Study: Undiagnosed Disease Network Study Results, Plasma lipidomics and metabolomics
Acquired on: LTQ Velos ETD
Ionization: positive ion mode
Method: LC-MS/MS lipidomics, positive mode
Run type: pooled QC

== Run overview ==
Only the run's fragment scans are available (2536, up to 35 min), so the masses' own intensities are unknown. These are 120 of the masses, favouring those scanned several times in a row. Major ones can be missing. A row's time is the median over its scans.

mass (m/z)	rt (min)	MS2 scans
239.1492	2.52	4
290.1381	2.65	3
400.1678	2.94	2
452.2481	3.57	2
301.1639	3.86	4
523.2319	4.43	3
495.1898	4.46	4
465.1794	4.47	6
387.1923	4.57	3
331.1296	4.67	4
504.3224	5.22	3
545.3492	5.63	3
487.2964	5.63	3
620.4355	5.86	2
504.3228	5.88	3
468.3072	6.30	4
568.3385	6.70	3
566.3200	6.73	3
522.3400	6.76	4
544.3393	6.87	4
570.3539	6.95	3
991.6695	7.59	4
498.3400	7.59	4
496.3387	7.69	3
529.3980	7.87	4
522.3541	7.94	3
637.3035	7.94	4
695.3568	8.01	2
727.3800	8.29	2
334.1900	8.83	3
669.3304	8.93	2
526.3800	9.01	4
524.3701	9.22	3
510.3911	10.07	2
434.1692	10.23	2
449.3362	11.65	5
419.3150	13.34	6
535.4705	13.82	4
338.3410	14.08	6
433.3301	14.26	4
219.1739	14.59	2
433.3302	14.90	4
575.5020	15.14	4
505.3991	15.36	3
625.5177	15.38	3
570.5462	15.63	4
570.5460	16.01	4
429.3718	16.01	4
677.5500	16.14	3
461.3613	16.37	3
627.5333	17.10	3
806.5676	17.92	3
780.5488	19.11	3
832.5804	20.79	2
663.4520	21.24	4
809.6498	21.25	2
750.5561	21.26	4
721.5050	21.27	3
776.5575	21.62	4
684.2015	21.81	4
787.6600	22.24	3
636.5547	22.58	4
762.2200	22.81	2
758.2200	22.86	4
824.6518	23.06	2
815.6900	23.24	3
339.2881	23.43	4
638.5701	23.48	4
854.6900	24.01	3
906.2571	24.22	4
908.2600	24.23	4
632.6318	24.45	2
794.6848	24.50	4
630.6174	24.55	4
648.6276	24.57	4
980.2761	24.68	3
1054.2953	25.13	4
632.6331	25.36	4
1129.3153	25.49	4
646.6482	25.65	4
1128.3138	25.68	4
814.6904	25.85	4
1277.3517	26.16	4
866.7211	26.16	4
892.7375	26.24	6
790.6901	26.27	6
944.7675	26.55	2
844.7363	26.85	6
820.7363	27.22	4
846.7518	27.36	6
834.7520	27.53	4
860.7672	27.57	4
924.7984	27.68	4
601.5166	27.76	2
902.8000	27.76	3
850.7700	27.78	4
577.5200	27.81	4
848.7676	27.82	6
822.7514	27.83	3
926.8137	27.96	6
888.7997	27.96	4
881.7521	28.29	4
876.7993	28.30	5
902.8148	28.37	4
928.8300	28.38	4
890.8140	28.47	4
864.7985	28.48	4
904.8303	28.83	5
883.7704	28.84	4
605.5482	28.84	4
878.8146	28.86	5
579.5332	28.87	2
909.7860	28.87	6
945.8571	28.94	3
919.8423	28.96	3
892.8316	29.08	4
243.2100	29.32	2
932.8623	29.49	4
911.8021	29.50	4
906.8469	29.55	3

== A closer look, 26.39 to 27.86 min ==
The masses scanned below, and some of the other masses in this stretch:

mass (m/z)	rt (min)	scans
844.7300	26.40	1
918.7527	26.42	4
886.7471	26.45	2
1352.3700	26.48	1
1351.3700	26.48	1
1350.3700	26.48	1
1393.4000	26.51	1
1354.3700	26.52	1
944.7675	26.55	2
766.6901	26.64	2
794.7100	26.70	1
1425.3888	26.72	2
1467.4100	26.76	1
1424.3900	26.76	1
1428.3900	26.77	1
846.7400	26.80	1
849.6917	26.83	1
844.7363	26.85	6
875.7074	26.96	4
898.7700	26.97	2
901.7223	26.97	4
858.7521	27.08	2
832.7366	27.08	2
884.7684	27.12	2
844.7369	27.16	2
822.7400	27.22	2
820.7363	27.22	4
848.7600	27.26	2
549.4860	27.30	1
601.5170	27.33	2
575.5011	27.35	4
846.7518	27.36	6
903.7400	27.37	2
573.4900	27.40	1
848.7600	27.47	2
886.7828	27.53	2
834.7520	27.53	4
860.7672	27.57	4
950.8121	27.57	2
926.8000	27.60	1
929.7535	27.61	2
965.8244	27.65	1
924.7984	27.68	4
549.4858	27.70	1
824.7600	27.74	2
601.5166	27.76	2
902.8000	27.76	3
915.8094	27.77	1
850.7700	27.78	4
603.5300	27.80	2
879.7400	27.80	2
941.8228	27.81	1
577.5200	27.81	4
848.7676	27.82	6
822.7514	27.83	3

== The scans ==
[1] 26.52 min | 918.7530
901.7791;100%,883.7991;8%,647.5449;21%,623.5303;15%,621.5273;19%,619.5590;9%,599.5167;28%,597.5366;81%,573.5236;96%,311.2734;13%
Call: Tentative composition C59H100NO6+. Confidence 0.80.
Peak assignments:
  647.5449 C40H73NO5+•
  599.5167 C43H67O+
  597.5366 C44H69+
  573.5236 C38H69O3+
  311.2734 C23H35+

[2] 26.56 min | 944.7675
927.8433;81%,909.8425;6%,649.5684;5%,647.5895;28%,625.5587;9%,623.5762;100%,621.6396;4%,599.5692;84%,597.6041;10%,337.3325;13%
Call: Tentative composition C61H102NO6+. A better scan would help confirm this.

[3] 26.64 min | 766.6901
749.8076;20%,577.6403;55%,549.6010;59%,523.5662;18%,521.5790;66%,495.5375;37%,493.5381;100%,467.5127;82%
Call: Composition C47H92NO6+; not identified further. A better scan would help confirm this.

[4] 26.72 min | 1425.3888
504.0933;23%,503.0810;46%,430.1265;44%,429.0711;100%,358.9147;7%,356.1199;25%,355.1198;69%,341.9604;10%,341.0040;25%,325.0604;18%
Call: Reads as siloxane background ion. A better scan would help confirm this. Confidence 0.93.

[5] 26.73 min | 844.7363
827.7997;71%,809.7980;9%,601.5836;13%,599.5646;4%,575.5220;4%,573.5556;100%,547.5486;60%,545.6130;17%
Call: Composition C53H98NO6+; not identified further. A better scan would help confirm this.

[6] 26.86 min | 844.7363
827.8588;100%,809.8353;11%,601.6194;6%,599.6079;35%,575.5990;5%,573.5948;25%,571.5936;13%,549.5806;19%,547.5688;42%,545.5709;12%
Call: Tentative composition C53H98NO6+.

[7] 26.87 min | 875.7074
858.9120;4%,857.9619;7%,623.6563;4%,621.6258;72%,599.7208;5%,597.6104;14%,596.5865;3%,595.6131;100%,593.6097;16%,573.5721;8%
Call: Composition C55H96NaO6+; not identified further. A better scan would help confirm this.

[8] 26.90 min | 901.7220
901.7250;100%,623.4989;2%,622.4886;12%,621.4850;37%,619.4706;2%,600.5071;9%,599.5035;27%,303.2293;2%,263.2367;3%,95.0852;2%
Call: Tentative composition C57H98NaO6+.
Peak assignments:
  901.7250 precursor
  623.4989 C39H68NaO4+
  599.5035 C39H67O4+
  303.2293 C18H32NaO2+
  263.2367 C18H31O+
  95.0852 C7H11+

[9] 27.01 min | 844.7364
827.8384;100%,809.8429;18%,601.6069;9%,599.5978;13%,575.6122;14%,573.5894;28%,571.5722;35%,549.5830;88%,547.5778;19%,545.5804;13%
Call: Composition C53H98NO6+; not identified further. A better scan would help confirm this.

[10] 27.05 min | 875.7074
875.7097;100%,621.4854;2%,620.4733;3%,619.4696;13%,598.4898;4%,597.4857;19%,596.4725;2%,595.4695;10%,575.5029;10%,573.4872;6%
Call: Ion C55H96NaO6+, likely [M+Na]+ of C55H96O6; structure open. Confidence 0.98.
Peak assignments:
  875.7097 precursor
  619.4696 C39H64NaO4+
  575.5029 C37H67O4+
  573.4872 C37H65O4+

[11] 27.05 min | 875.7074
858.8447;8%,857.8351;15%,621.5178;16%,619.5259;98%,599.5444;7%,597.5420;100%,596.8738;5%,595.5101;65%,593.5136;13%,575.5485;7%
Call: Ion C55H96NaO6+, likely [M+Na]+ of C55H96O6; structure open. Confidence 0.91. Likely class: Glycerolipids. A better scan would help confirm this.
Peak assignments:
  619.5259 C37H72NaO5+
  597.5420 C37H73O5+
  595.5101 C40H67O3+
  593.5136 C37H69O5+

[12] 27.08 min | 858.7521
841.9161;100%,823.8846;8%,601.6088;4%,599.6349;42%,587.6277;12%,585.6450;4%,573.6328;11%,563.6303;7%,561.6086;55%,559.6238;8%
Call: Tentative composition C54H100NO6+. A better scan would help confirm this. Some main peaks are unassigned, so the spectrum may be mixed.

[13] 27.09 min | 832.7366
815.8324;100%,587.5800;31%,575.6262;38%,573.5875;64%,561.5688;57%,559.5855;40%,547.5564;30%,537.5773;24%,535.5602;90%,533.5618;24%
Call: Tentative composition C52H98NO6+.

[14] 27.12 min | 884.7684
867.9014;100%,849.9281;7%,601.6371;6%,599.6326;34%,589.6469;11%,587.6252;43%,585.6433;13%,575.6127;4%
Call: Tentative composition C56H102NO6+.

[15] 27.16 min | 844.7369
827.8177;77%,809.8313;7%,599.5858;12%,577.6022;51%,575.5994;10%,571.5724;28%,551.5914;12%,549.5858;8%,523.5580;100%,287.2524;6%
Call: Tentative composition C53H98NO6+.

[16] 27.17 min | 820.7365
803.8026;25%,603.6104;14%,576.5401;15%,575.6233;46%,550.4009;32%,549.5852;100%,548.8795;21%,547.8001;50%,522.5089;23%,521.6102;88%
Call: Composition C51H98NO6+; not identified further. A better scan would help confirm this.

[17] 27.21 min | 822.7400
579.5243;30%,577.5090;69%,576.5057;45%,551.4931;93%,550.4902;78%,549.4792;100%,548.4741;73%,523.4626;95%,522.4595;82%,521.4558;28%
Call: Tentative composition C51H98NO6+. The selected precursor is its M+2 isotope peak.

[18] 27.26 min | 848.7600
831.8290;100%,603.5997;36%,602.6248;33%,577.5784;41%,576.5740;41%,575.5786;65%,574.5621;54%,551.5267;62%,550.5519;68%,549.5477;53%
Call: Tentative composition C53H100NO6+. The selected precursor is its M+2 isotope peak.

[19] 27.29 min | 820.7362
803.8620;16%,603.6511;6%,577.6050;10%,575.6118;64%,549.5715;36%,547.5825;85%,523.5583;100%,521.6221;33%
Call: Tentative composition C51H98NO6+. A better scan would help confirm this.

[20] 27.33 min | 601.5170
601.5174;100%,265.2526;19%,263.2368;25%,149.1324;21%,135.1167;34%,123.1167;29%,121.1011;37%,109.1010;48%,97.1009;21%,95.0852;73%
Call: Tentative composition C39H69O4+. Confidence 0.85.
Peak assignments:
  601.5174 precursor
  265.2526 C18H33O+
  263.2368 C18H31O+
  149.1324 C11H17+
  135.1167 C10H15+
  123.1167 C9H15+
  121.1011 C9H13+
  109.1010 C8H13+
  97.1009 C7H13+
  95.0852 C7H11+

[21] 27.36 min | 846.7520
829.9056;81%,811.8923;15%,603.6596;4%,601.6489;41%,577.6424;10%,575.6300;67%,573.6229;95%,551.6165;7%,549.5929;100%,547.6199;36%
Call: Composition C53H100NO6+; not identified further. A better scan would help confirm this.

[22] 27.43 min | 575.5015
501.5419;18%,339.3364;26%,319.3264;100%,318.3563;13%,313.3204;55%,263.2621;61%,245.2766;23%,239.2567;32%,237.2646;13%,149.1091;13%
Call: Composition C37H67O4+; not identified further. A better scan would help confirm this.

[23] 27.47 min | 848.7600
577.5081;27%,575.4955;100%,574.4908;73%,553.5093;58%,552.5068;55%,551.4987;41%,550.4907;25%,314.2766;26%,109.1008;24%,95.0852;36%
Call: Composition C53H100NO6+; not identified further. The selected precursor is its M+2 isotope peak.

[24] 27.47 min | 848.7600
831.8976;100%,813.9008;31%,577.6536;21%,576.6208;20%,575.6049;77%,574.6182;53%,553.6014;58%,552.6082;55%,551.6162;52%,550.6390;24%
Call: Tentative composition C53H100NO6+. The selected precursor is its M+2 isotope peak.

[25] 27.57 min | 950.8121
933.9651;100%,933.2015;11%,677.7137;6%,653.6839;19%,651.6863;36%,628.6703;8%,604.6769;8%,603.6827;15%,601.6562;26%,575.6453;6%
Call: Tentative composition C61H108NO6+. A better scan would help confirm this. Some main peaks are unassigned, so the spectrum may be mixed.

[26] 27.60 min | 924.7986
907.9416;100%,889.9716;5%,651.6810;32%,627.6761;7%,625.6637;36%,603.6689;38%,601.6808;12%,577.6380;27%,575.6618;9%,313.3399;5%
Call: Tentative composition C59H106NO6+.

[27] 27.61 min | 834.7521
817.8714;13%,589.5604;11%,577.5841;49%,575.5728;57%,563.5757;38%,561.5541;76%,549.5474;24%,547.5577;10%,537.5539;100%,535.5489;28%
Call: Composition C52H100NO6+; not identified further. A better scan would help confirm this.

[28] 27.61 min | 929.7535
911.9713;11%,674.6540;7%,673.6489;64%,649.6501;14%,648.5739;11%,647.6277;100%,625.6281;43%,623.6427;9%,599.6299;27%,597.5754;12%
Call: Ion C59H102NaO6+, likely [M+Na]+ of C59H102O6; structure open. Confidence 0.90. Likely class: Glycerolipids. A better scan would help confirm this.
Peak assignments:
  649.6501 C43H85O3+
  647.6277 C41H84NaO3+
  625.6281 C44H81O+

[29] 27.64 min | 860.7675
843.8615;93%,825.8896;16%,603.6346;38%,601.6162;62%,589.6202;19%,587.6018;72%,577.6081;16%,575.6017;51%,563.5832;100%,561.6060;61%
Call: Tentative composition C54H102NO6+. A better scan would help confirm this.

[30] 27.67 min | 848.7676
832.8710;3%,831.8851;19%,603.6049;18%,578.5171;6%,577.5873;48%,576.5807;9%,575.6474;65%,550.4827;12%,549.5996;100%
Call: Composition C53H102NO6+; not identified further. A better scan would help confirm this.

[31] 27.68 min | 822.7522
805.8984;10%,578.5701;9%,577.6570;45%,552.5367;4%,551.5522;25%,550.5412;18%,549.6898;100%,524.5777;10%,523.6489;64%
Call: Tentative composition C51H100NO6+.

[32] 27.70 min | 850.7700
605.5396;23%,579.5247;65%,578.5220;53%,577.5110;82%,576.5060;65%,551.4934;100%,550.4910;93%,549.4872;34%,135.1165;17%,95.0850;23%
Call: Low-mass fragments fit 135.1165 C10H15+, 95.0850 C7H11+.

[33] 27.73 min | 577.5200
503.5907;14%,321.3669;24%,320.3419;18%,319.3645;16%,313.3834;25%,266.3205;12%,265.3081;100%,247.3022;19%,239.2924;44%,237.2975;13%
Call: Composition C37H69O4+; not identified further. A better scan would help confirm this.

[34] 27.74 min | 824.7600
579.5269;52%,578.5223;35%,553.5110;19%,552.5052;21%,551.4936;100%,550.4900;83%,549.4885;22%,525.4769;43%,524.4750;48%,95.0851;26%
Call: Tentative composition C51H100NO6+. The selected precursor is its M+2 isotope peak.

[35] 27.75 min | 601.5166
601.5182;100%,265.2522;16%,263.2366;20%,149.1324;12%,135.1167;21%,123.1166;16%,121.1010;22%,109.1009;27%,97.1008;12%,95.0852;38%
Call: Ion C39H69O4+, likely [M+H-H2O]+ of C39H70O5; structure open. Confidence 0.85.
Peak assignments:
  601.5182 precursor
  265.2522 C18H33O+
  263.2366 C18H31O+
  149.1324 C11H17+
  135.1167 C10H15+
  123.1166 C9H15+
  121.1010 C9H13+
  109.1009 C8H13+
  97.1008 C7H13+
  95.0852 C7H11+

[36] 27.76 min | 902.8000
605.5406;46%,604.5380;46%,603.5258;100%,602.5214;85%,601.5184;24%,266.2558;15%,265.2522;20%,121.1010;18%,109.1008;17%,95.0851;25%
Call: Low-mass fragments fit 121.1010 C9H13+, 109.1008 C8H13+, 95.0851 C7H11+.

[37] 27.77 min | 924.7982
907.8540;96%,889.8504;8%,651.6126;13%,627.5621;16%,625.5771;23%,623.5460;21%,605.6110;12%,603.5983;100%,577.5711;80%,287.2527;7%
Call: Comes out with scan 28, and the two masses fit one molecule, C59H102O6, as [M+Na]+ there and [M+NH4]+ here. That would make the ion C59H106NO6+.

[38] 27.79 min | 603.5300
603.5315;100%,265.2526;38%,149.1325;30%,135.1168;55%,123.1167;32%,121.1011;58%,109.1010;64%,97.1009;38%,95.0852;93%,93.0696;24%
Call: Ranked ion formulas (unconfirmed): C34H71N2O6+, score 0.54. Under C34H71N2O6+: fragment formulas: 265.2526 C18H33O+, 149.1325 C11H17+, 135.1168 C10H15+, 123.1167 C9H15+, 121.1011 C9H13+, 109.1010 C8H13+, 97.1009 C7H13+, 95.0852 C7H11+, 93.0696 C7H9+.

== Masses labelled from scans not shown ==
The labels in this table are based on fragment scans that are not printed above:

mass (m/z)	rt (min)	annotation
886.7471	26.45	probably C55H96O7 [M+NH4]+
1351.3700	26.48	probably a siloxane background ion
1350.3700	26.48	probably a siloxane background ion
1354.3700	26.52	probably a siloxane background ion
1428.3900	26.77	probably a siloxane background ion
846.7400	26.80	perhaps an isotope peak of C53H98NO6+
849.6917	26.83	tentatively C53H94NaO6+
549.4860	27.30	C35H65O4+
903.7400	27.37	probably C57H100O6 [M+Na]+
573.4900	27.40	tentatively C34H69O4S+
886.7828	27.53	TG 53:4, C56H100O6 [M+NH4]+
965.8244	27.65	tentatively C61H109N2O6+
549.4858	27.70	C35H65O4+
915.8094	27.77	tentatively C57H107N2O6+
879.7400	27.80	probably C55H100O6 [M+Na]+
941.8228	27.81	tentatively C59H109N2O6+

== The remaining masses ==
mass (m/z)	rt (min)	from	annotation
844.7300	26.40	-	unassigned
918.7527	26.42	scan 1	tentatively C59H100NO6+
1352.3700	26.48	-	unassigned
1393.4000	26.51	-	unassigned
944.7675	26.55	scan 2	tentatively C61H102NO6+
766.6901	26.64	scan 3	probably C47H92NO6+
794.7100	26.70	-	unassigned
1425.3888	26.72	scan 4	probably a siloxane background ion
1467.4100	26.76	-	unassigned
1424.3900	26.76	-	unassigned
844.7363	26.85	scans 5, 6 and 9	probably C53H98NO6+
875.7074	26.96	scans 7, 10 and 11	probably C55H96O6 [M+Na]+
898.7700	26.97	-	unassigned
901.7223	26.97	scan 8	tentatively C57H98NaO6+
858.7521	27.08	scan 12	tentatively C54H100NO6+ (the spectrum may be mixed)
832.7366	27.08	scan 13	tentatively C52H98NO6+
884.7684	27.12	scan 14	tentatively C56H102NO6+
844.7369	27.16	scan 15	tentatively C53H98NO6+
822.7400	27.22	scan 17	perhaps an isotope peak of C51H98NO6+
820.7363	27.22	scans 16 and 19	probably C51H98NO6+
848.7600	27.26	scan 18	perhaps an isotope peak of C53H100NO6+
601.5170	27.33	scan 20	tentatively C39H69O4+
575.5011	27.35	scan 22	probably C37H67O4+
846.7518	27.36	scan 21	probably C53H100NO6+
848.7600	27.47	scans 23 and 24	perhaps an isotope peak of C53H100NO6+
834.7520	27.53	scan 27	probably C52H100NO6+
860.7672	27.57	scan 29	tentatively C54H102NO6+
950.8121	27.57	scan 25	tentatively C61H108NO6+ (the spectrum may be mixed)
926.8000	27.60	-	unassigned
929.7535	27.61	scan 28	probably C59H102O6 [M+Na]+
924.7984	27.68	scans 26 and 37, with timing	probably [M+NH4]+ of the molecule that gives 929.7535 (C59H102O6)
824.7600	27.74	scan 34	perhaps an isotope peak of C51H100NO6+
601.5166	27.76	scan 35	probably C39H70O5 [M+H-H2O]+
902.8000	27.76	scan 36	unassigned
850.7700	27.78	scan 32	unassigned
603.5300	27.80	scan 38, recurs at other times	unassigned (perhaps background, or a peak's tail)
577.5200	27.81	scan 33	probably C37H69O4+
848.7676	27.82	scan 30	probably C53H102NO6+
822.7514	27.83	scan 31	tentatively C51H100NO6+

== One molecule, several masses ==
- At 27.61 min, 2 masses probably come from one molecule, C59H102O6: 929.7535 [M+Na]+ and 924.7984 [M+NH4]+.